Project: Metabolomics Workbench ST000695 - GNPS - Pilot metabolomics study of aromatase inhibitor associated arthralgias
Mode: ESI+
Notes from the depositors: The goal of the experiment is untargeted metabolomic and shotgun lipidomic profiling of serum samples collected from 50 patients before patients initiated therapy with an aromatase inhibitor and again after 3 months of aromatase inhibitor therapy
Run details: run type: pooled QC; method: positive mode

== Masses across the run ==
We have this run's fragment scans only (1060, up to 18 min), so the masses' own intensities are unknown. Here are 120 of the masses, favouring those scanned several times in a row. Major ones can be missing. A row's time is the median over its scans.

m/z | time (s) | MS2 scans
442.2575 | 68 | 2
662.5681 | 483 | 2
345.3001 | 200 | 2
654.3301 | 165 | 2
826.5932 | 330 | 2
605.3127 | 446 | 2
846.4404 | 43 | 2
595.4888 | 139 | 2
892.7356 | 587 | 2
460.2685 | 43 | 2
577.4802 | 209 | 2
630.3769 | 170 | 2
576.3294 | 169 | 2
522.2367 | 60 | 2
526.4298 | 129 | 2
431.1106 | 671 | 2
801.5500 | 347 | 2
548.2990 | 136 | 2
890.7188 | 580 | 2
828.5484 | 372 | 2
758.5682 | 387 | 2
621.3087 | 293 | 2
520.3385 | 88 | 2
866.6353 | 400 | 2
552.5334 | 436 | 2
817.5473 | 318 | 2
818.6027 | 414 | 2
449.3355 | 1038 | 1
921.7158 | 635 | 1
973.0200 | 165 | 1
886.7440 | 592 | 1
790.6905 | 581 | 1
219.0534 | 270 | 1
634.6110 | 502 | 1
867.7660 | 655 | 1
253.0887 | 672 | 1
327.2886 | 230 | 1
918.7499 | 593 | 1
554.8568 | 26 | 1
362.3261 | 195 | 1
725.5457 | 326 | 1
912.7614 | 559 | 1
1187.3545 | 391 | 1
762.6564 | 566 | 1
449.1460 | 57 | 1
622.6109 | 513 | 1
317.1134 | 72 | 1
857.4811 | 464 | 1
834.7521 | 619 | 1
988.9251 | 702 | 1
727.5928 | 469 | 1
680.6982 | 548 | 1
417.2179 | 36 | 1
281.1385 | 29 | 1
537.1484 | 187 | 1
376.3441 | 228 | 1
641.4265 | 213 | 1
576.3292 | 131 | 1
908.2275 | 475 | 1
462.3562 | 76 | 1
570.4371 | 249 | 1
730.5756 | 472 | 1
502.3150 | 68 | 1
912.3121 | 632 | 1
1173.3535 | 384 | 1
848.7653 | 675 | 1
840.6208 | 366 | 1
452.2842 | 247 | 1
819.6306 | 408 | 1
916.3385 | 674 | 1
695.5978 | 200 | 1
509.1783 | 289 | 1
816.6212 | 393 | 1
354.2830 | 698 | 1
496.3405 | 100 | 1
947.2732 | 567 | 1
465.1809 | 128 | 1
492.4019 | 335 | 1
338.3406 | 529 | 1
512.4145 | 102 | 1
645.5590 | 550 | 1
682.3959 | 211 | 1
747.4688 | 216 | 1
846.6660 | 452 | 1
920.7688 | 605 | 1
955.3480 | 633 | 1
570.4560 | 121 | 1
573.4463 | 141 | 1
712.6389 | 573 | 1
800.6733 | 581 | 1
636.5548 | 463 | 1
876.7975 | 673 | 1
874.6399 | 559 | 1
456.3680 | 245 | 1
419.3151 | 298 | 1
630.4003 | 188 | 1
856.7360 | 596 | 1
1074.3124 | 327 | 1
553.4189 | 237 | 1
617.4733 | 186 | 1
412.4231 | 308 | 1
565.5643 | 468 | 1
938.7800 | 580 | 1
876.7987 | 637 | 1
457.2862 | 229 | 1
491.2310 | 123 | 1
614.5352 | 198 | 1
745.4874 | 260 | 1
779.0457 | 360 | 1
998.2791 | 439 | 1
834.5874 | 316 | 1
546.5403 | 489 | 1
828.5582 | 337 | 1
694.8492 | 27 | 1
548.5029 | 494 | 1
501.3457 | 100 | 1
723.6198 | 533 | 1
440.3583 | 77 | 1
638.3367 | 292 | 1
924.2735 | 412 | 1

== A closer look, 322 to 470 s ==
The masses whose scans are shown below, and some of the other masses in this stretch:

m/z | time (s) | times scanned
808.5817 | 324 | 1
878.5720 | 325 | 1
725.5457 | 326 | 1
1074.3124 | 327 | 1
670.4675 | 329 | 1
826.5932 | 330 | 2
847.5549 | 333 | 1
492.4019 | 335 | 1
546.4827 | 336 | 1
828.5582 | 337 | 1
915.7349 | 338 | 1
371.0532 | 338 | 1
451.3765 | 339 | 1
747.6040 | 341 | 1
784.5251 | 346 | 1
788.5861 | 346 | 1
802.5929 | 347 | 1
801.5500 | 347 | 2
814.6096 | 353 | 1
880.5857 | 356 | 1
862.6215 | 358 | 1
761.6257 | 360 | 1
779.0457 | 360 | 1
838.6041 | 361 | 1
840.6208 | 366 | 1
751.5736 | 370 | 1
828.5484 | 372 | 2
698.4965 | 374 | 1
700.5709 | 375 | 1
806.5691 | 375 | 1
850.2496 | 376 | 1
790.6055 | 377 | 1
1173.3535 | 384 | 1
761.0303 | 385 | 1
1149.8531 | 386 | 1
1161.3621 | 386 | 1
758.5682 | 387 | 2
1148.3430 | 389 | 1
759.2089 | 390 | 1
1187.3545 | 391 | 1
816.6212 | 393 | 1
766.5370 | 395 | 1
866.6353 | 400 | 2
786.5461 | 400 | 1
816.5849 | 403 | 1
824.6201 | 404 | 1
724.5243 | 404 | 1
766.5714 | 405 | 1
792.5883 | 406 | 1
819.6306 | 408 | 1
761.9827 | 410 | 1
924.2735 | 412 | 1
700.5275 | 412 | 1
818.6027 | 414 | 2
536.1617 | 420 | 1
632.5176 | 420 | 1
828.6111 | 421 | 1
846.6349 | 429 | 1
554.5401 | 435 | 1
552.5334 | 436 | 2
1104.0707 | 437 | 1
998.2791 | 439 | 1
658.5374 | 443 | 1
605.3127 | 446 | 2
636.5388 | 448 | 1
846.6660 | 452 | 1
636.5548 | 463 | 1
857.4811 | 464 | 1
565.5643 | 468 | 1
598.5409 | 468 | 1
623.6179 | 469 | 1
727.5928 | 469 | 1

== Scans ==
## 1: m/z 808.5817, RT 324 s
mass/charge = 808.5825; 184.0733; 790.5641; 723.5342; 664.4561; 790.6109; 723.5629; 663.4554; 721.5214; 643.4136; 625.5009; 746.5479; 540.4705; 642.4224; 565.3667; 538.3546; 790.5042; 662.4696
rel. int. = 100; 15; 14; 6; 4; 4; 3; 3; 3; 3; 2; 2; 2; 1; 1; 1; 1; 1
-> Likely the lipid PC 38:5 (C46H82NO8P, [M+H]+).

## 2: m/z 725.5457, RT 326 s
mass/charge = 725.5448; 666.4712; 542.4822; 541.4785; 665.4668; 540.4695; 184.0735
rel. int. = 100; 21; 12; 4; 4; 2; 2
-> A weak lead: SM 34:2;O2, C39H77N2O6P, [M+Na]+. The selected precursor is its M+2 isotope peak. Estimated probability 0.66.

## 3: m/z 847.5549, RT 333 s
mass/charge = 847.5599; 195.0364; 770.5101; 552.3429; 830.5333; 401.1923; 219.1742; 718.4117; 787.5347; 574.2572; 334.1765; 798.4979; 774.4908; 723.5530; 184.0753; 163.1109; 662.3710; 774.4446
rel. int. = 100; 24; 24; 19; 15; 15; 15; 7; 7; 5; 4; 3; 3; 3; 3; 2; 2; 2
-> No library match. No confident formula. Mass differences fit NH3 to 830.5333, C2H4O2 to 787.5347.

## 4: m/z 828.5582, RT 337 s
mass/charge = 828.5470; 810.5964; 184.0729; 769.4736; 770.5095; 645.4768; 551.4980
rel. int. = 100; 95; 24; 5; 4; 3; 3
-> Best ion formula, uncertain: C48H79NO8P+.

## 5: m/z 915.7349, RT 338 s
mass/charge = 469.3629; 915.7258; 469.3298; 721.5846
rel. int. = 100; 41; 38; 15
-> Best ion formula, uncertain: C58H100NaO6+. Another ion of the same compound would help confirm this. Estimated probability 0.68.
Annotated peaks: 469.3629 = C29H50NaO3+

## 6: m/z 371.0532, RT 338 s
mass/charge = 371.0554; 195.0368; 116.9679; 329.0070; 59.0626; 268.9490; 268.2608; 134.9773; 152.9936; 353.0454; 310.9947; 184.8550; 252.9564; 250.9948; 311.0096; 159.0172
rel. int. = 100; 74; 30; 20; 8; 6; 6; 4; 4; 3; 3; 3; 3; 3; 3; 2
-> Reads as metal adduct ion. Estimated probability 0.78.

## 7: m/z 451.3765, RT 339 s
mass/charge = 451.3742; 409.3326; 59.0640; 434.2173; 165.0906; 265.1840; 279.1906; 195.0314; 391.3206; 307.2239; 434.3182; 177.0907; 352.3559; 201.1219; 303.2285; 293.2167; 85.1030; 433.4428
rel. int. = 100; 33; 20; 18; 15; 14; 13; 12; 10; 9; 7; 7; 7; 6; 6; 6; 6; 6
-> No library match. No confident formula. Mass differences fit C3H6 to 409.3326.

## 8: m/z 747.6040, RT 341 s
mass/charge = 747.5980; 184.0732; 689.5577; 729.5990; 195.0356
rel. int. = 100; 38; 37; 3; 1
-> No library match. Ranked ion formulas (unconfirmed): C45H83N2O4S+ 0.10.

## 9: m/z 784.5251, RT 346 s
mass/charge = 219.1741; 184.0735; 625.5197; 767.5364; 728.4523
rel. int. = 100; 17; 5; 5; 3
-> Likely formula C48H69N3O6 ([M+H]+, ion C48H70N3O6+). Estimated probability 0.74. Class: Benzene and substituted derivatives.
Annotated peaks: 219.1741 = C15H23O+

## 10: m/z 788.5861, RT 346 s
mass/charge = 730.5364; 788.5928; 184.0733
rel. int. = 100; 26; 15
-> Best ion formula, uncertain: C42H83N3O8P+. Estimated probability 0.58.
Annotated peaks: 788.5928 = C42H83N3O8P+ (precursor); 730.5364 = C40H77NO8P+ (C2H6N2 lost); 184.0733 = C5H15NO4P+
Possible structures for C42H82N3O8P [M+H]+ (probability): 0.14 CCCCCCCCCCCCCCCC(=O)OCC(COP(=O)([O-])OCC[N+](C)(C)C)OC(=O)CCCCCCCCCCCCC1(CCCC)N=N1; 0.05 CCCCCCCCCCCCCCCCCC(=O)OCC(COP(=O)([O-])OCC[N+](C)(C)C)OC(=O)CCCCCCCCCCC1(CCCC)N=N1; 0.03 CCCCCCCCCCCCCCCCCC(=O)OCC(COP(=O)([O-])OCC[N+](C)(C)C)OC(=O)CCCCC1(CCCCCCCCCC)N=N1; 0.78 something else

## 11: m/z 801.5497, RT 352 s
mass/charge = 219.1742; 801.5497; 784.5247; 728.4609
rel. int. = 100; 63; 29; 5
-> Appears at about the same time as scan 9, and the two masses fit one molecule, C48H69N3O6, as [M+H]+ there and [M+NH4]+ here. Tentatively Irganox 3114, CC(C)(C)c1cc(Cn2c(=O)n(Cc3cc(C(C)(C)C)c(O)c(C(C)(C)C)c3)c(=O)n(Cc3cc(C(C)(C)C)c(O)c(C(C)(C)C)c3)c2=O)cc(C(C)(C)C)c1O (C48H69N3O6, [M+NH4]+). Estimated probability 0.65. Class: Benzene and substituted derivatives.
Annotated peaks: 801.5497 = C48H73N4O6+ (precursor); 784.5247 = C48H70N3O6+ (NH3 lost); 728.4609 = C44H62N3O6+ (C4H11N lost); 219.1742 = C15H23O+
Possible structures for C48H69N3O6 [M+NH4]+ (probability): 0.65 Irganox 3114, CC(C)(C)c1cc(Cn2c(=O)n(Cc3cc(C(C)(C)C)c(O)c(C(C)(C)C)c3)c(=O)n(Cc3cc(C(C)(C)C)c(O)c(C(C)(C)C)c3)c2=O)cc(C(C)(C)C)c1O; 0.35 something else

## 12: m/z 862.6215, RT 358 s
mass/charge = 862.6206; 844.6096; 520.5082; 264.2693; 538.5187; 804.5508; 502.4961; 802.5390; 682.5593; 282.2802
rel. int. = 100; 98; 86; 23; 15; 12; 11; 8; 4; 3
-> A weak lead: Hex2Cer 34:1;O2, C46H87NO13, [M+H]+. Estimated probability 0.67.
Annotated peaks: 862.6206 = C46H88NO13+ (precursor); 844.6096 = C46H86NO12+ (H2O lost); 804.5508 = C42H78NO13+ (C4H10 lost); 538.5187 = C34H68NO3+; 520.5082 = C34H66NO2+; 502.4961 = C34H64NO+; 264.2693 = C18H34N+

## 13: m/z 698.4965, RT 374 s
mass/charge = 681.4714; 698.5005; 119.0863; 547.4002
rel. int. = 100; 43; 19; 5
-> Best ion formula, uncertain: C42H68NO7+. Estimated probability 0.58.
Annotated peaks: 698.5005 = C42H68NO7+ (precursor); 681.4714 = C42H65O7+ (NH3 lost); 547.4002 = C33H55O6+ (C9H13NO lost); 119.0863 = C9H11+
Possible structures for C42H64O7 [M+NH4]+ (probability): 0.14 CCCCCCCCCCCCCCCCCC(=O)OCC(O)C1OC(c2ccc(C)c(C)c2)OC2COC(c3ccc(C)c(C)c3)OC21; 0.86 something else

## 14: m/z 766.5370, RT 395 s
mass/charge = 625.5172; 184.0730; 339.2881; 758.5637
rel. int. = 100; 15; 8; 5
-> Ion formula C43H77NO8P+; adduct and structure open.

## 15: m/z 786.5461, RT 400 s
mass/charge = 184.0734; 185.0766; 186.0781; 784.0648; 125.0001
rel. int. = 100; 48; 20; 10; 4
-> Best ion formula, uncertain: C42H78N2O9P+. The selected precursor is its M+1 isotope peak. Estimated probability 0.67.

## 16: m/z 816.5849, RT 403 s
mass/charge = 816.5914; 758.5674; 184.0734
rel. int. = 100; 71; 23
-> Ion formula C48H83NO7P+; adduct and structure open. This scan alone may not settle the call.

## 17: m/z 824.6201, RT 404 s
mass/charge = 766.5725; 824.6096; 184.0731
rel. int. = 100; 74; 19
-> Likely formula C47H86NO8P ([M+H]+, ion C47H87NO8P+). This scan alone may not settle the call. Estimated probability 0.74.
Annotated peaks: 824.6096 = C47H87NO8P+ (precursor); 766.5725 = C44H81NO7P+ (C3H6O lost); 184.0731 = C5H15NO4P+

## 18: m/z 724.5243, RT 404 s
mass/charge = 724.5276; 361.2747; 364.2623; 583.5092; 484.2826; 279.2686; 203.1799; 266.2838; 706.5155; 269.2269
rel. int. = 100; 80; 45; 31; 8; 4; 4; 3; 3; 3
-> A weak lead: PE O-36:5, C41H74NO7P, [M+H]+. Estimated probability 0.59.
Annotated peaks: 724.5276 = C41H75NO7P+ (precursor); 706.5155 = C41H73NO6P+ (H2O lost); 583.5092 = C39H67O3+ (C2H8NO4P lost); 484.2826 = C25H43NO6P+; 361.2747 = C23H37O3+; 279.2686 = C19H35O+; 266.2838 = C18H36N+; 203.1799 = C15H23+

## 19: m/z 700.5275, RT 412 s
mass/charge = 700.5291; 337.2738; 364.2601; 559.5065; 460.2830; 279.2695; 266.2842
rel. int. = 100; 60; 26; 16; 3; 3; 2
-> A weak lead: PE O-34:3, C39H74NO7P, [M+H]+. Estimated probability 0.58.
Annotated peaks: 700.5291 = C39H75NO7P+ (precursor); 559.5065 = C37H67O3+ (C2H8NO4P lost); 460.2830 = C23H43NO6P+; 364.2601 = C18H39NO4P+; 337.2738 = C21H37O3+; 279.2695 = C19H35O+

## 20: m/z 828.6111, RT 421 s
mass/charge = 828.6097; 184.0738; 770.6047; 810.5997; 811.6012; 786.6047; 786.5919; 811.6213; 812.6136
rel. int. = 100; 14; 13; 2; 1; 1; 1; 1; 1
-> A weak lead: PC 38:3;O, C46H86NO9P, [M+H]+. Estimated probability 0.65.
Annotated peaks: 828.6097 = C46H87NO9P+ (precursor); 810.5997 = C46H85NO8P+ (H2O lost); 786.6047 = C44H85NO8P+ (C2H2O lost); 770.6047 = C44H85NO7P+ (C2H2O2 lost); 184.0738 = C5H15NO4P+

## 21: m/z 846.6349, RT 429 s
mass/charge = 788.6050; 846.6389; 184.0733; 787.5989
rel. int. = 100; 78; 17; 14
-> A weak lead: PC O-42:7, C50H88NO7P, [M+H]+. This scan alone may not settle the call. Estimated probability 0.69.
Annotated peaks: 846.6389 = C50H89NO7P+ (precursor); 788.6050 = C48H85O6P+•; 787.5989 = C48H84O6P+ (C2H5NO lost); 184.0733 = C5H15NO4P+

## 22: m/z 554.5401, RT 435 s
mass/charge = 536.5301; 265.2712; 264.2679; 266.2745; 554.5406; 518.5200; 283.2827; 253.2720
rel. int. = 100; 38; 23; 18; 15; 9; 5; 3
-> Best ion formula, uncertain: C35H70NO3+. The selected precursor is its M+2 isotope peak.

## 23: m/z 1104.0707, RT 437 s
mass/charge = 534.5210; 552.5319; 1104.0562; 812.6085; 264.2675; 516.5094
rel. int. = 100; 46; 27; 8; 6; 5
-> Best ion formula, uncertain: C70H139N2O6+. Much of the strong signal is not assigned to this ion.

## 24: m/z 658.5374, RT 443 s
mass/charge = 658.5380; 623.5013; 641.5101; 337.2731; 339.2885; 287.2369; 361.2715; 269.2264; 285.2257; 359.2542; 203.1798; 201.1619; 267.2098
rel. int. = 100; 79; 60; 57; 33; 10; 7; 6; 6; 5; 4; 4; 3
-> Best ion formula, uncertain: C41H72NO5+.
Annotated peaks: 658.5380 = C41H72NO5+ (precursor); 641.5101 = C41H69O5+ (NH3 lost); 623.5013 = C41H67O4+ (H2O + NH3 lost); 361.2715 = C23H37O3+; 339.2885 = C21H39O3+; 337.2731 = C21H37O3+; 287.2369 = C20H31O+; 269.2264 = C20H29+; 267.2098 = C20H27+; 203.1798 = C15H23+

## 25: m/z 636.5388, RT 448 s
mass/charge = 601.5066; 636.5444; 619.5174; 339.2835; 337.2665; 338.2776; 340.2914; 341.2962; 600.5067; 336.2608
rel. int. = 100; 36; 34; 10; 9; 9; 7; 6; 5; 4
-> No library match. No confident formula. Mass differences fit NH3 to 619.5174, H2O + NH3 to 601.5066.

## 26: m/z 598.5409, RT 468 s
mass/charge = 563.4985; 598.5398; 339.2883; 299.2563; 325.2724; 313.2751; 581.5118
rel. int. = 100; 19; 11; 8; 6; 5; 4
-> Ion formula C36H72NO5+; adduct and structure open.

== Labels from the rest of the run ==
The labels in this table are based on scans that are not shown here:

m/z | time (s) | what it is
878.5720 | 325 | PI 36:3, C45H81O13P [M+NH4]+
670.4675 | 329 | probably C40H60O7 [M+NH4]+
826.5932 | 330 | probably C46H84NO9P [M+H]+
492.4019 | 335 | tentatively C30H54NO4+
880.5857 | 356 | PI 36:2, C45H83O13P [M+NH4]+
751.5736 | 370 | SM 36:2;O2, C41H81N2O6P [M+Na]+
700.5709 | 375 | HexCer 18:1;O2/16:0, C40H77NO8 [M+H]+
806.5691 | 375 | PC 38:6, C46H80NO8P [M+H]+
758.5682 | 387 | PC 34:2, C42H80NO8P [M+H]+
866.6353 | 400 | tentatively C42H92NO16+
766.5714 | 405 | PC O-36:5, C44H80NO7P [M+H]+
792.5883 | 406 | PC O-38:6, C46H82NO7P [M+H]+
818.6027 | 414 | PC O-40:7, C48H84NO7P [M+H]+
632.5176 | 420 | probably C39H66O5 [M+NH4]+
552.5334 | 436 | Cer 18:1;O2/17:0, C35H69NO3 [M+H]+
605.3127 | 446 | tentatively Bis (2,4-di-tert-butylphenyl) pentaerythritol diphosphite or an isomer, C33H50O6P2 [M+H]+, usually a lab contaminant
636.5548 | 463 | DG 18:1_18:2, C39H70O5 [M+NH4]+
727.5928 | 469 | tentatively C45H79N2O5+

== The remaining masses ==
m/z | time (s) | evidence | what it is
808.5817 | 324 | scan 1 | likely PC 38:5, C46H82NO8P [M+H]+
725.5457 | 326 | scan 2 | perhaps an isotope peak of C39H77N2NaO6P+
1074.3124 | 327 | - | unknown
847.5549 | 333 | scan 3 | unknown
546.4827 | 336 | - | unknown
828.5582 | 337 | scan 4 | tentatively C48H79NO8P+
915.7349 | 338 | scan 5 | tentatively C58H100NaO6+
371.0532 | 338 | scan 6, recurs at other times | probably a metal adduct ion (perhaps background, or a peak's tail)
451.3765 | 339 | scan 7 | unknown
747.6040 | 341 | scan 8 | unknown
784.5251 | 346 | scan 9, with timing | probably [M+H]+ of the molecule that gives 801.5500 (tentatively Irganox 3114), usually a lab contaminant
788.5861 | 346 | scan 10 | tentatively C42H83N3O8P+
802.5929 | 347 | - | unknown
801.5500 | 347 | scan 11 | tentatively Irganox 3114, C48H69N3O6 [M+NH4]+, usually a lab contaminant
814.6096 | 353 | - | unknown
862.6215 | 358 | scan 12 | tentatively Hex2Cer 34:1;O2, C46H87NO13 [M+H]+
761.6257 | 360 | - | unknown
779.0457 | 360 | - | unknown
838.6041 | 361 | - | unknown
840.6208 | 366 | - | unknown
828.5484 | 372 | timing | probably [M+Na]+ of the molecule that gives 806.5691 (PC 38:6)
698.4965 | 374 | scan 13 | tentatively C42H68NO7+
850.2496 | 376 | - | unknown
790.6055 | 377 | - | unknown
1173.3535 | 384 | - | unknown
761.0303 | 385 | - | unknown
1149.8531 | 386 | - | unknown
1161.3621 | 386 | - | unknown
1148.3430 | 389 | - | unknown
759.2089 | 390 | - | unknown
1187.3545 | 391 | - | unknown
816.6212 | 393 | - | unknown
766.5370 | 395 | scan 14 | probably C43H77NO8P+
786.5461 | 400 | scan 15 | perhaps an isotope peak of C42H78N2O9P+
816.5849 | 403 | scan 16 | probably C48H83NO7P+
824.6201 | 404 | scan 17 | probably C47H86NO8P [M+H]+
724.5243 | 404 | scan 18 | tentatively PE O-36:5, C41H74NO7P [M+H]+
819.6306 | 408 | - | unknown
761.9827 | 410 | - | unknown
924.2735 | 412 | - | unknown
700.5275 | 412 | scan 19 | tentatively PE O-34:3, C39H74NO7P [M+H]+
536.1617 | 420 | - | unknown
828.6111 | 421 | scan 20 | tentatively PC 38:3;O, C46H86NO9P [M+H]+
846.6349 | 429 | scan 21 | tentatively PC O-42:7, C50H88NO7P [M+H]+
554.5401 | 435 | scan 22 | perhaps an isotope peak of C35H70NO3+
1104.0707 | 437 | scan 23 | tentatively C70H139N2O6+ (the spectrum may be mixed)
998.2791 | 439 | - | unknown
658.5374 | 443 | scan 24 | tentatively C41H72NO5+
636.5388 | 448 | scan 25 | unknown
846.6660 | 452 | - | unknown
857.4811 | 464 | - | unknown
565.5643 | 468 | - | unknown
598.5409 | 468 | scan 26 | probably C36H72NO5+
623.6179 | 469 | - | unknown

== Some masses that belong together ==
- At 347 s, 2 masses probably come from one molecule, tentatively Irganox 3114 (C48H69N3O6), usually a lab contaminant: 801.5500 [M+NH4]+ and 784.5251 [M+H]+.
- At 375 s, 2 masses probably come from one molecule, PC 38:6 (C46H80NO8P): 806.5691 [M+H]+ and 828.5484 [M+Na]+.